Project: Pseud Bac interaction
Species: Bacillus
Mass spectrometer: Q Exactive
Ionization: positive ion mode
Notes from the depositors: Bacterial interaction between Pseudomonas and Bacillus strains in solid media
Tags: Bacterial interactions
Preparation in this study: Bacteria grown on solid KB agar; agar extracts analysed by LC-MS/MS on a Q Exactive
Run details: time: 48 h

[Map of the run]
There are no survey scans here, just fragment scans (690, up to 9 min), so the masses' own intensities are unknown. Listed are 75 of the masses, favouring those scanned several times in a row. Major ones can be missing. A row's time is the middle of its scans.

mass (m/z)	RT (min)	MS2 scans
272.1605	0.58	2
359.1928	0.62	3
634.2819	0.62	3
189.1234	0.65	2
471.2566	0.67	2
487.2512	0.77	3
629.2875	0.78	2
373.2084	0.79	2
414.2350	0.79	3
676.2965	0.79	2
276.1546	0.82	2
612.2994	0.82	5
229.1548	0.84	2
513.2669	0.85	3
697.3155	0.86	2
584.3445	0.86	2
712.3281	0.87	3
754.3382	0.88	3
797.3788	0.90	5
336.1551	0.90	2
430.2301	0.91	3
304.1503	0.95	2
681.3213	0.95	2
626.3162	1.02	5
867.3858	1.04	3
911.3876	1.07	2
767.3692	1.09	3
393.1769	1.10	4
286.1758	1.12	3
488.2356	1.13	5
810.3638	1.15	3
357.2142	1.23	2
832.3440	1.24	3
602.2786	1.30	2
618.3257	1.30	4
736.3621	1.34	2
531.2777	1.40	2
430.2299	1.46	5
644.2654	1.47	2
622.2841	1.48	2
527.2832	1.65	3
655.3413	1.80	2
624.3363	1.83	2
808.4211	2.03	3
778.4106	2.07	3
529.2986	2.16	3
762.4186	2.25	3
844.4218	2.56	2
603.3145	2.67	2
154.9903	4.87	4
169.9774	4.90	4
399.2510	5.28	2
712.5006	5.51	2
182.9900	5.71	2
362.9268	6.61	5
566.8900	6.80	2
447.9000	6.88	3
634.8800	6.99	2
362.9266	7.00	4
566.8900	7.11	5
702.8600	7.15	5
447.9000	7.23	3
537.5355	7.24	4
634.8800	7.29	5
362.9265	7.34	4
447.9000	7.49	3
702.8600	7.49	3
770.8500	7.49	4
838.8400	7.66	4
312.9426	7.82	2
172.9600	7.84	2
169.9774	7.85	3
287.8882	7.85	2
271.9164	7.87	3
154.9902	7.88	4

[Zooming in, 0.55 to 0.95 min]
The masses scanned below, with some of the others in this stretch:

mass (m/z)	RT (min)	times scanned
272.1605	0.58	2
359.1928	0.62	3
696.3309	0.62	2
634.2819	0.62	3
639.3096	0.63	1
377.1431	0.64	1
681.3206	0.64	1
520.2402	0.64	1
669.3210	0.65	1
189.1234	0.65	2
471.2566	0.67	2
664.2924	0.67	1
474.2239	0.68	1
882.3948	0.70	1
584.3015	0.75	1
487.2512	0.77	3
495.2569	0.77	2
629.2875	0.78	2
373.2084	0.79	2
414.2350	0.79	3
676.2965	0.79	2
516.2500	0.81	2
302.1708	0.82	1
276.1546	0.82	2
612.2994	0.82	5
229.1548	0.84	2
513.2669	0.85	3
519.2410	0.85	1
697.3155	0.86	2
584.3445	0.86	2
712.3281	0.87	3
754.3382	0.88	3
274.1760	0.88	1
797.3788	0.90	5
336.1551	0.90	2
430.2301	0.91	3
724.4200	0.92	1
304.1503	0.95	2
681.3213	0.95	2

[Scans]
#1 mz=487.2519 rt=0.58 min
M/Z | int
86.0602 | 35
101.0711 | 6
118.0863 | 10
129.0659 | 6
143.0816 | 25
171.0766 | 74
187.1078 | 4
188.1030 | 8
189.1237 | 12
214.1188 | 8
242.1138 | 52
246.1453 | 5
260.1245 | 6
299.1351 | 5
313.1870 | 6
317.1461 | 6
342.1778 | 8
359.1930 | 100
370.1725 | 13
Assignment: Ion C20H35N6O8+, likely [M+H]+ of C20H34N6O8; structure open. Estimated probability 0.98. Likely class: Carboxylic acids and derivatives.
Peak assignments:
86.0602 C4H8NO+
101.0711 C4H9N2O+
118.0863 C5H12NO2+
129.0659 C5H9N2O2+
143.0816 C6H11N2O2+
187.1078 C8H15N2O3+
188.1030 C7H14N3O3+
189.1237 C8H17N2O3+
214.1188 C9H16N3O3+
242.1138 C10H16N3O4+
246.1453 C10H20N3O4+
260.1245 C10H18N3O5+
299.1351 C12H19N4O5+
317.1461 C12H21N4O6+
342.1778 C14H24N5O5+
359.1930 C15H27N4O6+
370.1725 C15H24N5O6+

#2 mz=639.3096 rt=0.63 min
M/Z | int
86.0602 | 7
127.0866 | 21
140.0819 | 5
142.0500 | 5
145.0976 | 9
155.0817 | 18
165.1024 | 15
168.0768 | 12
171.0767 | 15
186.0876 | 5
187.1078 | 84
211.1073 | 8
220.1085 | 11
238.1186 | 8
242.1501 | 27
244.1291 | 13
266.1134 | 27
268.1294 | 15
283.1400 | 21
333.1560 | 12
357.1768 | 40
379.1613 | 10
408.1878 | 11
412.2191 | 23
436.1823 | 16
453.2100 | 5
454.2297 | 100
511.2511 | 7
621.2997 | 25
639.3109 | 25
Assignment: Ion C27H43N8O10+, likely [M+H]+ of C27H42N8O10; structure open. Estimated probability 0.87. Likely class: Polypeptides. This scan alone may not settle the call.
Peak assignments:
86.0602 C4H8NO+
140.0819 C6H10N3O+
142.0500 C6H8NO3+
145.0976 C6H13N2O2+
165.1024 C9H13N2O+
168.0768 C7H10N3O2+
186.0876 C7H12N3O3+
187.1078 C8H15N2O3+
211.1073 C10H15N2O3+
220.1085 C11H14N3O2+
238.1186 C11H16N3O3+
242.1501 C11H20N3O3+
244.1291 C10H18N3O4+
266.1134 C12H16N3O4+
268.1294 C12H18N3O4+
436.1823 C19H26N5O7+
453.2100 C19H29N6O7+
454.2297 C20H32N5O7+
511.2511 C22H35N6O8+
621.2997 C27H41N8O9+ (loss of H2O)
639.3109 C27H43N8O10+ (precursor)
Ranked candidates for C27H42N8O10 [M+H]+:
CC(NC(=O)CNC(=O)C(C)NC(=O)C1CCCN1C(=O)CNC(=O)C1CC(O)CN1C(=O)C1CCCN1C(=O)CN)C(=O)O (in silico): 0.12
not listed: 0.88

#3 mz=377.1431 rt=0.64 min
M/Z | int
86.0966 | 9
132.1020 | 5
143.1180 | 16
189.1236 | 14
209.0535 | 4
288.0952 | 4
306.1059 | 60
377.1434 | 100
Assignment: Ion C15H22N4NaO6+, likely [M+Na]+ of C15H22N4O6; structure open. Estimated probability 0.83. Likely class: Polypeptides. Another ion of the same compound would help confirm this.
Peak assignments:
86.0966 C5H12N+
132.1020 C6H14NO2+
143.1180 C7H15N2O+
189.1236 C8H17N2O3+
209.0535 C7H10N2NaO4+
288.0952 C12H15N3NaO4+ (loss of C3H7NO2)
306.1059 C12H17N3NaO5+ (loss of C3H5NO)
377.1434 C15H22N4NaO6+ (precursor)

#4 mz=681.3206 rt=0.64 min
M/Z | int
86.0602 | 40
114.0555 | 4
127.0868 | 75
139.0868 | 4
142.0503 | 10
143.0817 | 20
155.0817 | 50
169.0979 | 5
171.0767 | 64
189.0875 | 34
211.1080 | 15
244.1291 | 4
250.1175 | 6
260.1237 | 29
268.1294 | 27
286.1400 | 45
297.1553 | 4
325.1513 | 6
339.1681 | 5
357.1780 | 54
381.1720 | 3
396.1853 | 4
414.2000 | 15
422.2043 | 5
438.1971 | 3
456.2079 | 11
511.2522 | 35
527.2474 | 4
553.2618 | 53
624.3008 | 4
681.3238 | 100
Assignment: Ion C29H45N8O11+, likely [M+H]+ of C29H44N8O11; structure open. Estimated probability 0.81.
Peak assignments:
86.0602 C4H8NO+
114.0555 C5H8NO2+
139.0868 C7H11N2O+
142.0503 C6H8NO3+
143.0817 C6H11N2O2+
169.0979 C8H13N2O2+
211.1080 C10H15N2O3+
244.1291 C10H18N3O4+
260.1237 C10H18N3O5+
268.1294 C12H18N3O4+
286.1400 C12H20N3O5+
339.1681 C16H19N8O+
381.1720 C12H25N6O8+
422.2043 C19H28N5O6+
553.2618 C24H37N6O9+
681.3238 C29H45N8O11+ (precursor)

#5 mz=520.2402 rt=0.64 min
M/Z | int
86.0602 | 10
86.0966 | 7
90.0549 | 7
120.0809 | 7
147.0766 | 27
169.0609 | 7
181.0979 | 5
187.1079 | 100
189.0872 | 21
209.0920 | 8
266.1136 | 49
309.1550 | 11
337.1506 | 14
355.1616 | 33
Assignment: Tentative formulas, best first: C24H34N5O8+, score 0.19. Fragments with one fitting formula: 169.0609 C7H9N2O3+, 147.0766 C5H11N2O3+, 120.0809 C8H10N+, 90.0549 C3H8NO2+, 86.0966 C5H12N+, 86.0602 C4H8NO+.

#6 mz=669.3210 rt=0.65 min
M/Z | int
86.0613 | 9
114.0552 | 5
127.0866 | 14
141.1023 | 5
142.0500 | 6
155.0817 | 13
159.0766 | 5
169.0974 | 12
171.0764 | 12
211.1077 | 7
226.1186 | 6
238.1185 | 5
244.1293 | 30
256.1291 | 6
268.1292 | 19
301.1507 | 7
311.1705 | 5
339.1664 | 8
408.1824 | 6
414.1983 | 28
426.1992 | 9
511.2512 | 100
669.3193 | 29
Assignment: Tentative formulas, best first: C28H45N8O11+, score 0.13. Fragments with one fitting formula: 169.0974 C8H13N2O2+, 142.0500 C6H8NO3+, 114.0552 C5H8NO2+.

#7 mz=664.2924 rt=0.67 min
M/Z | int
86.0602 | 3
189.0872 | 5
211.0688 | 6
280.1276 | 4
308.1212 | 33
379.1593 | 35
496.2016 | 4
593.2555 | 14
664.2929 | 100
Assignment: Tentative composition C29H42N7O11+. Another ion of the same compound would help confirm this. Estimated probability 0.53.
Peak assignments:
86.0602 C4H8NO+
189.0872 C7H13N2O4+
308.1212 C9H18N5O7+
379.1593 C16H27O10+
496.2016 C16H30N7O11+
593.2555 C26H37N6O10+ (loss of C3H5NO)
664.2929 C29H42N7O11+ (precursor)

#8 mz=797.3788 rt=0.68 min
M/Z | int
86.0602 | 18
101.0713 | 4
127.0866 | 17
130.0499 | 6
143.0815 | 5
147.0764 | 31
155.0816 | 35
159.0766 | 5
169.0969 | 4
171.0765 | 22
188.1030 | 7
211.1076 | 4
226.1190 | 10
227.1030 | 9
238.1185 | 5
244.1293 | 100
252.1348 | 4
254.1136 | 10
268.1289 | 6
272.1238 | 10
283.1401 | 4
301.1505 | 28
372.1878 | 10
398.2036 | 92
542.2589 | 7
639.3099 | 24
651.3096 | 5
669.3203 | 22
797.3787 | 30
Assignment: Ion C33H53N10O13+, likely [M+H]+ of C33H52N10O13; structure open. Estimated probability 0.75.
Peak assignments:
86.0602 C4H8NO+
101.0713 C4H9N2O+
130.0499 C5H8NO3+
143.0815 C6H11N2O2+
147.0764 C5H11N2O3+
159.0766 C6H11N2O3+
169.0969 C8H13N2O2+
188.1030 C7H14N3O3+
211.1076 C10H15N2O3+
226.1190 C10H16N3O3+
227.1030 C10H15N2O4+
238.1185 C11H16N3O3+
244.1293 C10H18N3O4+
252.1348 C12H18N3O3+
254.1136 C11H16N3O4+
268.1289 C12H18N3O4+
272.1238 C11H18N3O5+
283.1401 C12H19N4O4+
639.3099 C27H43N8O10+
651.3096 C28H43N8O10+
669.3203 C28H45N8O11+
797.3787 C33H53N10O13+ (precursor)

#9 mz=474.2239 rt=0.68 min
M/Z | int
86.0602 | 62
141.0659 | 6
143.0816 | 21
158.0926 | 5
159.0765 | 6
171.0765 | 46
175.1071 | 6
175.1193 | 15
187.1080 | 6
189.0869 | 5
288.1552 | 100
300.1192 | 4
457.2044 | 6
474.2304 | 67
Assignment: Tentative formulas, best first: C24H32N3O7+, score 0.63. The first would be C24H31N3O7 as [M+H]+. Assuming C24H32N3O7+: fragments: 300.1192 C12H18N3O6+, 288.1552 C12H22N3O5+, 189.0869 C7H13N2O4+, 187.1080 C8H15N2O3+, 175.1071 C7H15N2O3+, 159.0765 C6H11N2O3+, 158.0926 C6H12N3O2+, 143.0816 C6H11N2O2+, 141.0659 C6H9N2O2+, 86.0602 C4H8NO+.

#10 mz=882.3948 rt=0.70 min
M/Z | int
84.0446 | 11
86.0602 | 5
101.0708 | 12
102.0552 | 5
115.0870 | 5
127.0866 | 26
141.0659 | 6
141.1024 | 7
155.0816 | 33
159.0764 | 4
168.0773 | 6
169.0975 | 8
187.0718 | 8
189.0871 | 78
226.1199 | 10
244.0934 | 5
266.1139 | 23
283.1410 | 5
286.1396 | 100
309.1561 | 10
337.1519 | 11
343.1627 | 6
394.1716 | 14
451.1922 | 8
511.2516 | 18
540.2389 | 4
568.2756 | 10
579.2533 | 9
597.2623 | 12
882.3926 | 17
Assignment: Tentative composition C36H56N11O15+. Estimated probability 0.59.
Peak assignments:
84.0446 C4H6NO+
86.0602 C4H8NO+
101.0708 C4H9N2O+
102.0552 C4H8NO2+
115.0870 C5H11N2O+
141.0659 C6H9N2O2+
141.1024 C7H13N2O+
159.0764 C6H11N2O3+
168.0773 C7H10N3O2+
169.0975 C8H13N2O2+
189.0871 C7H13N2O4+
226.1199 C12H18O4+•
266.1139 C12H16N3O4+
286.1396 C12H20N3O5+
882.3926 C36H56N11O15+ (precursor)

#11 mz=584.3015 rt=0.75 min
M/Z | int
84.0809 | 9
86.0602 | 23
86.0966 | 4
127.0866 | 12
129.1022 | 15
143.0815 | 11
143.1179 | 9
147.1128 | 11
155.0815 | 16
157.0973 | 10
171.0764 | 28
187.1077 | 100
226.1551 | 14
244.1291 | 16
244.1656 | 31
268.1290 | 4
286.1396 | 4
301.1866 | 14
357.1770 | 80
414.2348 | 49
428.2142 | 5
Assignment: Fragments with one fitting formula: 157.0973 C7H13N2O2+, 147.1128 C6H15N2O2+, 143.1179 C7H15N2O+, 143.0815 C6H11N2O2+, 129.1022 C6H13N2O+, 86.0602 C4H8NO+, 84.0809 C5H10N+.

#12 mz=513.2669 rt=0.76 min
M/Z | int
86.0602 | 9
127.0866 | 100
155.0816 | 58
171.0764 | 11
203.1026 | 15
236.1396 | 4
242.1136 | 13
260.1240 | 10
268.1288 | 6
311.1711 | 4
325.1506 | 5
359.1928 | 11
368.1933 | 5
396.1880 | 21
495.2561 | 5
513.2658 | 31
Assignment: Tentatively CC(C)C(NC(=O)C1CCCN1C(=O)CN)C(=O)NCC(=O)N1CCCC1C(=O)NC(CO)C(=O)O or a related isomer (C22H36N6O8, [M+H]+). Estimated probability 0.70. Likely class: Polypeptides.
Peak assignments:
86.0602 C4H8NO+
203.1026 C8H15N2O4+
236.1396 C12H18N3O2+
242.1136 C10H16N3O4+
260.1240 C10H18N3O5+
268.1288 C12H18N3O4+
325.1506 C14H21N4O5+
359.1928 C15H27N4O6+
368.1933 C16H26N5O5+
396.1880 C17H26N5O6+
495.2561 C22H35N6O7+ (loss of H2O)
513.2658 C22H37N6O8+ (precursor)

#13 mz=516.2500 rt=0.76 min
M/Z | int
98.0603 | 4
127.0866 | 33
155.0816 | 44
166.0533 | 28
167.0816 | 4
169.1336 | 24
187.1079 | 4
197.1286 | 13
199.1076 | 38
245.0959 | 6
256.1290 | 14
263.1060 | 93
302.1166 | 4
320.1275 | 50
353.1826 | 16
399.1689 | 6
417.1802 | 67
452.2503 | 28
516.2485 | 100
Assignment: Ion C22H38N5O7S+, likely [M+H]+ of C22H37N5O7S; structure open. Estimated probability 0.83.
Peak assignments:
98.0603 C5H8NO+
166.0533 C5H12NO3S+
167.0816 C8H11N2O2+
169.1336 C9H17N2O+
187.1079 C8H15N2O3+
197.1286 C10H17N2O2+
199.1076 C9H15N2O3+
256.1290 C11H18N3O4+
302.1166 C12H20N3O4S+
353.1826 C16H25N4O5+
399.1689 C17H27N4O5S+
417.1802 C17H29N4O6S+ (loss of C5H9NO)
452.2503 C21H34N5O6+ (loss of CH4OS)
516.2485 C22H38N5O7S+ (precursor)

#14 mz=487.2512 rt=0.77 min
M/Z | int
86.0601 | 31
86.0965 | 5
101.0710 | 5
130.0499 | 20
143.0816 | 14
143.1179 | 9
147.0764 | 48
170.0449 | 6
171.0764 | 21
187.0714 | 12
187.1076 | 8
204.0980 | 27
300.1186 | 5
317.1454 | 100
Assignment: Ion C20H35N6O8+, likely [M+H]+ of C20H34N6O8; structure open. This scan alone may not settle the call. Estimated probability 0.77.
Peak assignments:
86.0601 C4H8NO+
86.0965 C5H12N+
101.0710 C4H9N2O+
130.0499 C5H8NO3+
143.0816 C6H11N2O2+
143.1179 C7H15N2O+
147.0764 C5H11N2O3+
170.0449 C7H8NO4+
187.0714 C7H11N2O4+
187.1076 C8H15N2O3+
204.0980 C7H14N3O4+
300.1186 C12H18N3O6+
317.1454 C12H21N4O6+

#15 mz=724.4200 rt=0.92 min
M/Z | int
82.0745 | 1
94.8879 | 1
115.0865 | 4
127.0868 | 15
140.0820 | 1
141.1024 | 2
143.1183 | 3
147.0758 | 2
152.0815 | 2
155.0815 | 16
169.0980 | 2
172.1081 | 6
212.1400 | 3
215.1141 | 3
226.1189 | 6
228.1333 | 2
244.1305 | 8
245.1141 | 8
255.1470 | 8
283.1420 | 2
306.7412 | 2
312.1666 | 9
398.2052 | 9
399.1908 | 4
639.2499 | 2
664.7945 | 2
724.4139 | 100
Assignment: Fragments with one fitting formula: 172.1081 C7H14N3O2+, 152.0815 C7H10N3O+, 143.1183 C7H15N2O+, 141.1024 C7H13N2O+, 140.0820 C6H10N3O+, 115.0865 C5H11N2O+.

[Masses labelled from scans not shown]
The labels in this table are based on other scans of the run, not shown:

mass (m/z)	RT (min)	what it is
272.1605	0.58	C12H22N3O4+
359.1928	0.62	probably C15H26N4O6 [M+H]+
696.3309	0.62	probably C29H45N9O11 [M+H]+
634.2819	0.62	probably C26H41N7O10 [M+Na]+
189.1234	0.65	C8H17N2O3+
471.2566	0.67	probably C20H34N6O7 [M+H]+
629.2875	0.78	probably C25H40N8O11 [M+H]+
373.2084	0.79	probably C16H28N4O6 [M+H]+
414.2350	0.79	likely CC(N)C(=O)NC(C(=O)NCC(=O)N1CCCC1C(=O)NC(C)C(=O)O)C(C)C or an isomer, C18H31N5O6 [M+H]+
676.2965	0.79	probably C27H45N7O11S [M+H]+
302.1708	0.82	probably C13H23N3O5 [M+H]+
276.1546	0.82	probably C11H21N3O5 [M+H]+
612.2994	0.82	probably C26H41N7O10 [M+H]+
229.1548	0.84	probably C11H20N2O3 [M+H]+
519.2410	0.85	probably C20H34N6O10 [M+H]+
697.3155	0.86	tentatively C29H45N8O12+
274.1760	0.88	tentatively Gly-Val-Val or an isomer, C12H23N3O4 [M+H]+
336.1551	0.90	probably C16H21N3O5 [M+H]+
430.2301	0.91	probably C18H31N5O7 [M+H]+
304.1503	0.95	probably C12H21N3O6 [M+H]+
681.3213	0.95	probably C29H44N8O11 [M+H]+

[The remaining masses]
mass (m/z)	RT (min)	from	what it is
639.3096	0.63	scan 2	probably C27H42N8O10 [M+H]+
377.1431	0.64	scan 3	probably C15H22N4O6 [M+Na]+
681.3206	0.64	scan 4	probably C29H44N8O11 [M+H]+
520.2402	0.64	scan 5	unknown
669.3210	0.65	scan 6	unknown
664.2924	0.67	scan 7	tentatively C29H42N7O11+
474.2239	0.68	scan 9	unknown
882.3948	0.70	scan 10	tentatively C36H56N11O15+
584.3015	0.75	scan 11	unknown
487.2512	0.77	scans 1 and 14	probably C20H34N6O8 [M+H]+
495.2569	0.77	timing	probably [M+H-H2O]+ of the molecule that gives 513.2669 (C22H36N6O8)
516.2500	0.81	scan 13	probably C22H37N5O7S [M+H]+
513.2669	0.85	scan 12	tentatively CC(C)C(NC(=O)C1CCCN1C(=O)CN)C(=O)NCC(=O)N1CCCC1C(=O)NC(CO)C(=O)O or an isomer, C22H36N6O8 [M+H]+
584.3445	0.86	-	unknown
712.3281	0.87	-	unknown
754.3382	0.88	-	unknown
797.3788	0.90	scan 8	probably C33H52N10O13 [M+H]+
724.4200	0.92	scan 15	unknown

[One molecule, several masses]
- At 0.85 min, 2 masses probably come from one molecule, tentatively CC(C)C(NC(=O)C1CCCN1C(=O)CN)C(=O)NCC(=O)N1CCCC1C(=O)NC(CO)C(=O)O or an isomer (C22H36N6O8): 513.2669 [M+H]+ and 495.2569 [M+H-H2O]+.